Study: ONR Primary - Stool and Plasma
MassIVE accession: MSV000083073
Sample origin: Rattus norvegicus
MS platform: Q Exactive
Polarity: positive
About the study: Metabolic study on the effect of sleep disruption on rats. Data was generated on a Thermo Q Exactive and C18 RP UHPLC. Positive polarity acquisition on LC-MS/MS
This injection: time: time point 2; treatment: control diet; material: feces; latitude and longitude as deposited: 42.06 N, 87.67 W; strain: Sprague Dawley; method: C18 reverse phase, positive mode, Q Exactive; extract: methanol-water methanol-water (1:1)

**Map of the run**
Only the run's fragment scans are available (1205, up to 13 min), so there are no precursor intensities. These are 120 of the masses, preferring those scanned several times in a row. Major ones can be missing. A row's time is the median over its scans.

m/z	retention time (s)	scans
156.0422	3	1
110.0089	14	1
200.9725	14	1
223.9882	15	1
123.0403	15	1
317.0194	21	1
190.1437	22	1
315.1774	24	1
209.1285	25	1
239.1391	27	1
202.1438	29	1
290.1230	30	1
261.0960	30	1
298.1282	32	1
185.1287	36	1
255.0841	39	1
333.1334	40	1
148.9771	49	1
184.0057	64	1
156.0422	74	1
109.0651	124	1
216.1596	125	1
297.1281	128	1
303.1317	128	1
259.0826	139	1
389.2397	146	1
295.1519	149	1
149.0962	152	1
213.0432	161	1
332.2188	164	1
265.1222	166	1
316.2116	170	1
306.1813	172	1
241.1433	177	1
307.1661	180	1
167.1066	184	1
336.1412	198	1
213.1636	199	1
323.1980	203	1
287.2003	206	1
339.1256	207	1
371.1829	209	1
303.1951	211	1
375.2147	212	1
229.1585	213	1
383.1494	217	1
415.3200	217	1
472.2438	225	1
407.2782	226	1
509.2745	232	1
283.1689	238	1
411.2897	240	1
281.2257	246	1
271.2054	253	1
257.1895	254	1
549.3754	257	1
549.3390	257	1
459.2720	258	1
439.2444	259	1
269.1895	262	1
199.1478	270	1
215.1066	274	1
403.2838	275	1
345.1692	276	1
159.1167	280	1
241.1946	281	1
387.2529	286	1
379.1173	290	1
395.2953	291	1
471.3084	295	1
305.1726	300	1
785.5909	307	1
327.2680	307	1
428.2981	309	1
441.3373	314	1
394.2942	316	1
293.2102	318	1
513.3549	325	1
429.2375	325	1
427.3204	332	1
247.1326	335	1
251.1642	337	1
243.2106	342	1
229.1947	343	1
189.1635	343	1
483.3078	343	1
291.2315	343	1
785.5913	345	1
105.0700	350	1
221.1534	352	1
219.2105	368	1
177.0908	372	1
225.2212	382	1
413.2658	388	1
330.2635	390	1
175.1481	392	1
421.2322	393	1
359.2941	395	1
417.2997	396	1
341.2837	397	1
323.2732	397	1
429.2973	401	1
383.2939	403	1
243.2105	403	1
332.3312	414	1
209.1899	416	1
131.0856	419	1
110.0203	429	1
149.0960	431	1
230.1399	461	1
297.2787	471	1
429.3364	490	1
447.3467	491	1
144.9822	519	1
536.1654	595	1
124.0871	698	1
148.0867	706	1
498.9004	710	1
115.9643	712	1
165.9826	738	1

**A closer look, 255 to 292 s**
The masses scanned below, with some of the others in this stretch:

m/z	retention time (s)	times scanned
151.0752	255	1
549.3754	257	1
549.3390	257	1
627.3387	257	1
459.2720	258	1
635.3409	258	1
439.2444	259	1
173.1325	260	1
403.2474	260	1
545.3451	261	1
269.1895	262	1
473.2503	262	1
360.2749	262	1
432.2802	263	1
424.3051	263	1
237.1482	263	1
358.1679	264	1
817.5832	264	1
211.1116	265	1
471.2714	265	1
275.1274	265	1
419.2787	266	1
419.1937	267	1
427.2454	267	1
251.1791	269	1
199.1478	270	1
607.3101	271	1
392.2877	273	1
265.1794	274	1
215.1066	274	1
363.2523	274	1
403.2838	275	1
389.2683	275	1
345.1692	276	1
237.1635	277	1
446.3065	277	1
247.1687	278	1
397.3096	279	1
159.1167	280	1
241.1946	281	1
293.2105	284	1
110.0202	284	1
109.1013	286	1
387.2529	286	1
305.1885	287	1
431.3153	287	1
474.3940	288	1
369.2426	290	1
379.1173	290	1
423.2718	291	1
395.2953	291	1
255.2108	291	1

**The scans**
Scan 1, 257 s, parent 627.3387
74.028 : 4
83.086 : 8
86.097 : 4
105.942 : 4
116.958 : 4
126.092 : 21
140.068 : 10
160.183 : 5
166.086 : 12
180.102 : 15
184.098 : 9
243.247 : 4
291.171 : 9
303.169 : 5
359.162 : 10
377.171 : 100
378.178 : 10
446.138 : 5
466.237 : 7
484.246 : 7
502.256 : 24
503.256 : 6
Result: Ion formula probably C33H47N4O8+.
Peak assignments:
83.086: C6H11+
126.092: C7H12NO+
166.086: C9H12NO2+
180.102: C10H14NO2+
184.098: C9H14NO3+
291.171: C16H23N2O3+
359.162: C19H23N2O5+
377.171: C19H25N2O6+
484.246: C26H34N3O6+
502.256: C26H36N3O7+
503.256: C30H35N2O5+

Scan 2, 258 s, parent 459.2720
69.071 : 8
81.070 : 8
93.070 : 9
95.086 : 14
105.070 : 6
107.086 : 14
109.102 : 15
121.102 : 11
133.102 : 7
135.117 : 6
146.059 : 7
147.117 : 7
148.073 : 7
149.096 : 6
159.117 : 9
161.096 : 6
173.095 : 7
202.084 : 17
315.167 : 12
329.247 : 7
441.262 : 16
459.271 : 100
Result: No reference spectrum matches. Formula: undetermined. Precursor loses H2O to 441.262. Small ions: 159.117 C12H15+, 149.096 C10H13O+, 135.117 C10H15+, 133.102 C10H13+, 121.102 C9H13+, 109.102 C8H13+, 107.086 C8H11+, 105.070 C8H9+, 95.086 C7H11+, 93.070 C7H9+, 81.070 C6H9+.

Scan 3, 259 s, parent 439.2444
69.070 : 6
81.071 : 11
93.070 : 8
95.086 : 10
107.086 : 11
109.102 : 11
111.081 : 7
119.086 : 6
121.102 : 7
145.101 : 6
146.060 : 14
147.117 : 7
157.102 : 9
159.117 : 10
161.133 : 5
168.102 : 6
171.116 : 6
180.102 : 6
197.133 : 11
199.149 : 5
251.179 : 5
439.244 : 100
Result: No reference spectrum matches. Formula: undetermined. Small ions: 161.133 C12H17+, 159.117 C12H15+, 157.102 C12H13+, 146.060 C9H8NO+, 145.101 C11H13+, 121.102 C9H13+, 119.086 C9H11+, 111.081 C7H11O+, 109.102 C8H13+, 107.086 C8H11+, 95.086 C7H11+, 93.070 C7H9+, 69.070 C5H9+.

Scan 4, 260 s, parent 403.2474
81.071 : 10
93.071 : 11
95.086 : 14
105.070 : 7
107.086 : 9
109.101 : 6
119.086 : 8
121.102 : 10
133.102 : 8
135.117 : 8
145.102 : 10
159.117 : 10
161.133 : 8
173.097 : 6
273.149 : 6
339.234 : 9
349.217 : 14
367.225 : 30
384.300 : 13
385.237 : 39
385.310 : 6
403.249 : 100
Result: Ion C24H35O5+, likely [M+H]+ of C24H34O5; structure open. Class: Steroids and steroid derivatives.
Peak assignments:
81.071: C6H9+
93.071: C7H9+
95.086: C7H11+
105.070: C8H9+
107.086: C8H11+
109.101: C8H13+
119.086: C9H11+
121.102: C9H13+
133.102: C10H13+
135.117: C10H15+
145.102: C11H13+
159.117: C12H15+
161.133: C12H17+
173.097: C12H13O+
273.149: C17H21O3+
349.217: C24H29O2+ (loss of 3 H2O)
403.249: C24H35O5+ precursor
Chance of each structure for C24H34O5 [M+H]+:
28% Dehydrocholic acid, CC(CCC(=O)O)C1CCC2C3C(=O)CC4CC(=O)CCC4(C)C3CC(=O)C12C
6% Gamabufotalin, CC12CCC(O)CC1CCC1C2C(O)CC2(C)C(c3ccc(=O)oc3)CCC12O
3% 3,12,15-Trioxo-5beta-cholan-24-oic Acid, CC(CCC(=O)O)C1CC(=O)C2C3CCC4CC(=O)CCC4(C)C3CC(=O)C12C
63% something else

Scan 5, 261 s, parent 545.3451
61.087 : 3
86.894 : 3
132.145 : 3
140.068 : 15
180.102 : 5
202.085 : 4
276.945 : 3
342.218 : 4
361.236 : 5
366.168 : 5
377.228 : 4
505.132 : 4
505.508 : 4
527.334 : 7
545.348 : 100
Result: The ion is C30H50NaO7+. This scan alone may not settle the call.

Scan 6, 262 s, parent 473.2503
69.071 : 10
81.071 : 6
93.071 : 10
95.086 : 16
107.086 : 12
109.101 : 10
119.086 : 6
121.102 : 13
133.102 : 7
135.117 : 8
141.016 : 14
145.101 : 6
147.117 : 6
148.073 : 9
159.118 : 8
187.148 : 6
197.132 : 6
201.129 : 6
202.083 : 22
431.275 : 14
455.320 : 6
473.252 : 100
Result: Ion formula probably C25H38NaO7+.
Peak assignments:
69.071: C5H9+
81.071: C6H9+
93.071: C7H9+
95.086: C7H11+
107.086: C8H11+
109.101: C8H13+
119.086: C9H11+
121.102: C9H13+
133.102: C10H13+
135.117: C10H15+
141.016: C4H6NaO4+
145.101: C11H13+
147.117: C11H15+
159.118: C12H15+
187.148: C14H19+
201.129: C14H17O+
473.252: C25H38NaO7+ precursor

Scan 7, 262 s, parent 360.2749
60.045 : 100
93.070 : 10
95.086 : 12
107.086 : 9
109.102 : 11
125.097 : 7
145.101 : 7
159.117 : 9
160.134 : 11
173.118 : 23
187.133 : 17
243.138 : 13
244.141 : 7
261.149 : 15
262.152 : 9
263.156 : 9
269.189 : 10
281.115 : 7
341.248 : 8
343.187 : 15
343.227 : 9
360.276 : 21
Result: Ion formula probably C19H38NO5+. This scan alone may not settle the call.
Peak assignments:
60.045: C2H6NO+
93.070: C7H9+
95.086: C7H11+
107.086: C8H11+
109.102: C8H13+
125.097: C8H13O+
145.101: C11H13+
159.117: C12H15+
160.134: C8H18NO2+
173.118: C9H17O3+
187.133: C10H19O3+
360.276: C19H38NO5+ precursor

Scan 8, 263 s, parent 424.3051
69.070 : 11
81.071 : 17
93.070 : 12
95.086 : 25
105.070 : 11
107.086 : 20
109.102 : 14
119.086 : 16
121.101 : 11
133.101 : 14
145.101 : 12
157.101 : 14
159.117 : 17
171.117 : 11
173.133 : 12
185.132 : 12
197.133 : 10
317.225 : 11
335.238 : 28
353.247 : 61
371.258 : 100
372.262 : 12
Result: Tentatively 3-Dehydrocholic acid, CC(CCC(=O)O)C1CCC2C3C(O)CC4CC(=O)CCC4(C)C3CC(O)C12C (C24H38O5, [M+NH4]+).
Peak assignments:
69.070: C5H9+
81.071: C6H9+
93.070: C7H9+
95.086: C7H11+
105.070: C8H9+
107.086: C8H11+
109.102: C8H13+
119.086: C9H11+
121.101: C9H13+
133.101: C10H13+
145.101: C11H13+
157.101: C12H13+
159.117: C12H15+
171.117: C13H15+
173.133: C13H17+
185.132: C14H17+
197.133: C15H17+
335.238: C24H31O+
371.258: C24H35O3+ (loss of 2 H2O + NH3)
Chance of each structure for C24H38O5 [M+NH4]+:
51% 3-Dehydrocholic acid, CC(CCC(=O)O)C1CCC2C3C(O)CC4CC(=O)CCC4(C)C3CC(O)C12C
6% 6alpha,7alpha-Dihydroxy-3-oxo-5beta-cholan-24-oic Acid, CC(CCC(=O)O)C1CCC2C3C(O)C(O)C4CC(=O)CCC4(C)C3CCC12C
5% 6beta,12alpha-Dihydroxy-3-oxo-5beta-cholan-24-oic Acid, CC(CCC(=O)O)C1CCC2C3CC(O)C4CC(=O)CCC4(C)C3CC(O)C12C
5% CC(CCC(=O)O)C1CCC2C3CCC4CC(O)CC(=O)C4(C)C3CC(O)C12C
33% something else

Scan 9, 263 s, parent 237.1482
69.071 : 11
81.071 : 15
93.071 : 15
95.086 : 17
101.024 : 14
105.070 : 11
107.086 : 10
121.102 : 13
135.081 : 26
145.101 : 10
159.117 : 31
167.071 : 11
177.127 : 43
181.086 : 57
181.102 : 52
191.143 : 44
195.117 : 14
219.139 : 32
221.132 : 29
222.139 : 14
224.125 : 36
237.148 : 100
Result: The ion is C14H21O3+.
Peak assignments:
69.071: C5H9+
81.071: C6H9+
93.071: C7H9+
95.086: C7H11+
101.024: C4H5O3+
105.070: C8H9+
107.086: C8H11+
121.102: C9H13+
135.081: C9H11O+
145.101: C11H13+ (loss of C3H8O3)
159.117: C12H15+ (loss of C2H6O3)
167.071: C9H11O3+ (loss of C5H10)
177.127: C12H17O+ (loss of C2H4O2)
181.086: C10H13O3+ (loss of C4H8)
191.143: C13H19O+ (loss of CH2O2)
219.139: C14H19O2+ (loss of H2O)
237.148: C14H21O3+ precursor

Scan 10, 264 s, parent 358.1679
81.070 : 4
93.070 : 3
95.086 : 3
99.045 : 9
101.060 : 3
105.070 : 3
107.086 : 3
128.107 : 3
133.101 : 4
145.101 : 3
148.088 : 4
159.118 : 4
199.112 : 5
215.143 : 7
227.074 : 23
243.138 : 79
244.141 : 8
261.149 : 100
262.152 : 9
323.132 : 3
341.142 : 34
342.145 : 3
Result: The ion is C17H28NO5S+.
Peak assignments:
99.045: C5H7O2+
133.101: C10H13+
199.112: C14H15O+
215.143: C15H19O+
227.074: C11H15O3S+
243.138: C16H19O2+
261.149: C16H21O3+
341.142: C17H25O5S+ (loss of NH3)

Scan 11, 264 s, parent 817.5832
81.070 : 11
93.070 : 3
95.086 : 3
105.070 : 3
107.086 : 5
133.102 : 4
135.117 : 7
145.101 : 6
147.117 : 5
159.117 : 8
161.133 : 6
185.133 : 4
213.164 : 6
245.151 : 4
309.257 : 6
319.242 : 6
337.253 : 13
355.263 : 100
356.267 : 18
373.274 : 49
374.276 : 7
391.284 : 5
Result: The ion is C48H81O10+.
Peak assignments:
81.070: C6H9+
107.086: C8H11+
133.102: C10H13+
135.117: C10H15+
145.101: C11H13+
147.117: C11H15+
159.117: C12H15+
161.133: C12H17+
185.133: C14H17+
213.164: C16H21+
319.242: C24H31+
337.253: C24H33O+
355.263: C24H35O2+
373.274: C24H37O3+
391.284: C24H39O4+

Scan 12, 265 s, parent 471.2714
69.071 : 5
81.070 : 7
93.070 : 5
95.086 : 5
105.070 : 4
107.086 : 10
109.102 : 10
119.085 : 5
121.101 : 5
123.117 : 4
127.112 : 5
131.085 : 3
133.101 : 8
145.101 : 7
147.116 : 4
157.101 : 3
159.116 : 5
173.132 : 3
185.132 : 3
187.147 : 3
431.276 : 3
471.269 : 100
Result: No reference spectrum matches. Formula: undetermined. Small ions: 127.112 C8H15O+, 123.117 C9H15+, 109.102 C8H13+, 107.086 C8H11+, 105.070 C8H9+, 95.086 C7H11+, 93.070 C7H9+, 81.070 C6H9+.

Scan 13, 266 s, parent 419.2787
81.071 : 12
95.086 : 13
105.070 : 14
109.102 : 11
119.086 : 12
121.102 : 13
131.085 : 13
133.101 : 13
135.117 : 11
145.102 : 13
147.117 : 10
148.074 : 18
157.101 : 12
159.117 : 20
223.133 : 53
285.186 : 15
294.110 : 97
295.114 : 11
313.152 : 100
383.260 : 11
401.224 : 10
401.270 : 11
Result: The ion is C25H39O5+. This scan alone may not settle the call.
Peak assignments:
81.071: C6H9+
95.086: C7H11+
105.070: C8H9+
109.102: C8H13+
119.086: C9H11+
121.102: C9H13+
131.085: C10H11+
133.101: C10H13+
135.117: C10H15+
145.102: C11H13+
147.117: C11H15+
157.101: C12H13+
159.117: C12H15+
223.133: C13H19O3+
285.186: C19H25O2+
383.260: C25H35O3+ (loss of 2 H2O)
401.270: C25H37O4+ (loss of H2O)

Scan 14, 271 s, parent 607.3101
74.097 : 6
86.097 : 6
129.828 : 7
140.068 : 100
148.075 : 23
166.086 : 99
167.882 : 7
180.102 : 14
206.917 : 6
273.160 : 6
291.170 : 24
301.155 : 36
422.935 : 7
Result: Ion formula probably C33H43N4O7+. This scan alone may not settle the call.
Peak assignments:
74.097: C4H12N+
86.097: C5H12N+
148.075: C9H10NO+
166.086: C9H12NO2+
180.102: C10H14NO2+
273.160: C16H21N2O2+
291.170: C16H23N2O3+
301.155: C17H21N2O3+

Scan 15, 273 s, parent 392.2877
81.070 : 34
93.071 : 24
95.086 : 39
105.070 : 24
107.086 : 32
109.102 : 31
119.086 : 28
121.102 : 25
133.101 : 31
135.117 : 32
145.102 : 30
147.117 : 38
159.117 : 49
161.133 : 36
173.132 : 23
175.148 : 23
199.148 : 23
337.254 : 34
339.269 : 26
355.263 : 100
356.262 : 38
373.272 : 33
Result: Ion C24H39O4+, likely [M+H]+ of C24H38O4; structure open. What was isolated is the M+1 isotope of that ion.

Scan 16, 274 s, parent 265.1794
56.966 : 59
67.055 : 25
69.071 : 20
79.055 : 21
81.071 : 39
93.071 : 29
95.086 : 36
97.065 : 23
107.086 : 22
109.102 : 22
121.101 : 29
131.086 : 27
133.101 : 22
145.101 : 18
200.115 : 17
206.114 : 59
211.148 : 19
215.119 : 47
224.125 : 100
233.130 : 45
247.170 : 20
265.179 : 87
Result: The ion is C16H25O3+.
Peak assignments:
67.055: C5H7+
69.071: C5H9+
79.055: C6H7+
81.071: C6H9+
93.071: C7H9+
95.086: C7H11+
97.065: C6H9O+
107.086: C8H11+
109.102: C8H13+
121.101: C9H13+
131.086: C10H11+
133.101: C10H13+
145.101: C11H13+
211.148: C16H19+ (loss of 3 H2O)
247.170: C16H23O2+ (loss of H2O)
265.179: C16H25O3+ precursor

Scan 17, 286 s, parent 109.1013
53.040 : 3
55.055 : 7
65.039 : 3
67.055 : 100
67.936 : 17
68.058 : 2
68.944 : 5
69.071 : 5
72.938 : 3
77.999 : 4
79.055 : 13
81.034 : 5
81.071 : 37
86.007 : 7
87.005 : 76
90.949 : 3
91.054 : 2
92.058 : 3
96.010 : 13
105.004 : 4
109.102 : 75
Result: The ion is C8H13+.
Peak assignments:
55.055: C4H7+ (loss of C4H6)
67.055: C5H7+ (loss of C3H6)
69.071: C5H9+ (loss of C3H4)
79.055: C6H7+ (loss of C2H6)
81.071: C6H9+ (loss of C2H4)
109.102: C8H13+ precursor

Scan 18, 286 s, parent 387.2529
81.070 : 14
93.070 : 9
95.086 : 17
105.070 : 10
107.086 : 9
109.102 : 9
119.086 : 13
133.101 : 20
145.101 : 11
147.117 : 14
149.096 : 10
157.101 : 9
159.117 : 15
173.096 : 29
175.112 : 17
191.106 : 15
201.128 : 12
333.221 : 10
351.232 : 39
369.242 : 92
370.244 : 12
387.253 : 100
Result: Level 3: related to the [M+H-H2O]+ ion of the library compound, CC(CCC(=O)O)C1CCC2C3CC(=O)C4CC(O)CCC4(C)C3CCC12C, with +O -H2 (+13.9793 Da). (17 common, 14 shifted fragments) That gives C24H35O4+. The formula is firmer than the structure.
Peak assignments:
95.086: C7H11+
105.070: C8H9+
107.086: C8H11+
109.102: C8H13+
119.086: C9H11+
133.101: C10H13+
145.101: C11H13+
147.117: C11H15+
149.096: C10H13O+
157.101: C12H13+
159.117: C12H15+
173.096: C12H13O+
175.112: C12H15O+
201.128: C14H17O+
333.221: C24H29O+ (loss of 3 H2O)
351.232: C24H31O2+ (loss of 2 H2O)
369.242: C24H33O3+ (loss of H2O)
387.253: C24H35O4+ precursor

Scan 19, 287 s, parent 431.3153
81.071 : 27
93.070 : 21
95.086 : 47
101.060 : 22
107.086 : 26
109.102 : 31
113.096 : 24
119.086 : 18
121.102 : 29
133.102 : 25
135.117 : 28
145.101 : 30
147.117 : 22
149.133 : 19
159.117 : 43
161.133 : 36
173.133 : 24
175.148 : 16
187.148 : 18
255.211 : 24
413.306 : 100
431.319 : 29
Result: The ion is C27H43O4+.
Peak assignments:
81.071: C6H9+
93.070: C7H9+
95.086: C7H11+
101.060: C5H9O2+
107.086: C8H11+
109.102: C8H13+
113.096: C7H13O+
119.086: C9H11+
121.102: C9H13+
133.102: C10H13+
135.117: C10H15+
145.101: C11H13+
147.117: C11H15+
149.133: C11H17+
159.117: C12H15+
161.133: C12H17+
173.133: C13H17+
175.148: C13H19+
187.148: C14H19+
255.211: C19H27+
413.306: C27H41O3+ (loss of H2O)
431.319: C27H43O4+ precursor

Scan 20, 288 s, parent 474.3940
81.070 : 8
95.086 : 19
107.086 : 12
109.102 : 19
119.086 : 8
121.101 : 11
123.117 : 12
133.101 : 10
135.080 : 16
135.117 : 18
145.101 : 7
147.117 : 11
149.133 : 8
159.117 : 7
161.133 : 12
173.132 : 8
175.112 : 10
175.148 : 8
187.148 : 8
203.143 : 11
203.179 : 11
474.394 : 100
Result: Ion C30H52NO3+, likely [M+NH4]+ of C30H48O3; structure open.
Peak assignments:
81.070: C6H9+
95.086: C7H11+
107.086: C8H11+
109.102: C8H13+
119.086: C9H11+
121.101: C9H13+
123.117: C9H15+
133.101: C10H13+
135.080: C9H11O+
135.117: C10H15+
145.101: C11H13+
147.117: C11H15+
149.133: C11H17+
159.117: C12H15+
161.133: C12H17+
173.132: C13H17+
175.112: C12H15O+
175.148: C13H19+
187.148: C14H19+
203.143: C14H19O+
203.179: C15H23+
474.394: C30H52NO3+ precursor

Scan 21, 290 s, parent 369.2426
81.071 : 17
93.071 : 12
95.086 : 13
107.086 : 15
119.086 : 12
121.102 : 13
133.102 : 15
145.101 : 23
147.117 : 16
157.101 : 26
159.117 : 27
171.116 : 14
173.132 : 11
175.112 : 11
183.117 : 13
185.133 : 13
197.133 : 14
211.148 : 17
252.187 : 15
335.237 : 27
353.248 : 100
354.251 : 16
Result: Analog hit: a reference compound | CC(C=CC(=O)O)C1CCC2C3C(=O)CC4CC(O)CCC4(C)C3CCC12C | [M+H-H2O]+ | delta -2.0157 | -H2. (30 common, 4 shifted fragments) Ion formula C24H33O3+. The formula is firmer than the structure.
Peak assignments:
107.086: C8H11+
119.086: C9H11+
133.102: C10H13+
145.101: C11H13+
147.117: C11H15+
157.101: C12H13+
159.117: C12H15+
171.116: C13H15+
173.132: C13H17+
175.112: C12H15O+
183.117: C14H15+
185.133: C14H17+
197.133: C15H17+
211.148: C16H19+

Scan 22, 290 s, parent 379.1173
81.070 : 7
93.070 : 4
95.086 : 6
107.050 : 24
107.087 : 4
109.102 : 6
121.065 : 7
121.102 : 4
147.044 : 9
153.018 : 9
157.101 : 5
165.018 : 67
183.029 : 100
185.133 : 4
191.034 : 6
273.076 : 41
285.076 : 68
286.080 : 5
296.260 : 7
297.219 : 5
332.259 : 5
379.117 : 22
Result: Ion C22H19O6+, likely [M+H]+ of C22H18O6; structure open. Class: Diarylheptanoids.
Peak assignments:
81.070: C6H9+
93.070: C7H9+
95.086: C7H11+
107.050: C7H7O+
121.065: C8H9O+
147.044: C9H7O2+
153.018: C7H5O4+
157.101: C12H13+
165.018: C8H5O4+
183.029: C8H7O5+
191.034: C10H7O4+
273.076: C15H13O5+
285.076: C16H13O5+ (loss of C6H6O)
379.117: C22H19O6+ precursor
Chance of each structure for C22H18O6 [M+H]+:
13% Phelligrin A, O=C1CC(c2ccc(O)cc2)Oc2cc(O)c(Cc3ccccc3O)c(O)c21
4% O=C1CC(c2ccc(O)cc2)Oc2c(Cc3ccccc3O)c(O)cc(O)c21 (in silico)
83% something else

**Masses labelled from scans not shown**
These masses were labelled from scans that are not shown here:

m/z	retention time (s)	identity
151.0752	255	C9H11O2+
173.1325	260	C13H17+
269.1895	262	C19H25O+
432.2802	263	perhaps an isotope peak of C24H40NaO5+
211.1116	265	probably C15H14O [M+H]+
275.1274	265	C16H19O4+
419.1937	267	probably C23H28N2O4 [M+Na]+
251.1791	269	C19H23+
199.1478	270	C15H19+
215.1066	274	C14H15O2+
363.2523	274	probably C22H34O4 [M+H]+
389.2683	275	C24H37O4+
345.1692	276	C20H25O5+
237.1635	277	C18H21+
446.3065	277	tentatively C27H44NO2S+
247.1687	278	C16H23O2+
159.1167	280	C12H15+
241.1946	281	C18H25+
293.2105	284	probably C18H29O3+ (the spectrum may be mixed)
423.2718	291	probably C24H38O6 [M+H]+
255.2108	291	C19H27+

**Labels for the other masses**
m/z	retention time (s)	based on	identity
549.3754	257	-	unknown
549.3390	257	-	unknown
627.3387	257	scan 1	tentatively C33H47N4O8+
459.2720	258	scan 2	unknown
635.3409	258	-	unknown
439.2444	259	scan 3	unknown
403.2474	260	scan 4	probably C24H34O5 [M+H]+
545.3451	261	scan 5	probably C30H50NaO7+
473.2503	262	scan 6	tentatively C25H38NaO7+
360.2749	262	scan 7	tentatively C19H38NO5+
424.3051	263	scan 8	tentatively 3-Dehydrocholic acid, C24H38O5 [M+NH4]+
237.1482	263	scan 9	C14H21O3+
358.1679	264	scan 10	C17H28NO5S+
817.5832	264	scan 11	C48H81O10+
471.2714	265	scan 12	unknown
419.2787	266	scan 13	probably C25H39O5+
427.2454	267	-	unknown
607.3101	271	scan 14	tentatively C33H43N4O7+
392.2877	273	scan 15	perhaps an isotope peak of C24H39O4+
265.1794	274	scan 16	C16H25O3+
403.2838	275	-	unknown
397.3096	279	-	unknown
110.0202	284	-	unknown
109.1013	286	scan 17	C8H13+
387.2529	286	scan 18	C24H35O4+
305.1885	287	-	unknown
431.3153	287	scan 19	C27H43O4+
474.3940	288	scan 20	probably C30H48O3 [M+NH4]+
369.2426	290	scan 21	C24H33O3+
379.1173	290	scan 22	probably C22H18O6 [M+H]+
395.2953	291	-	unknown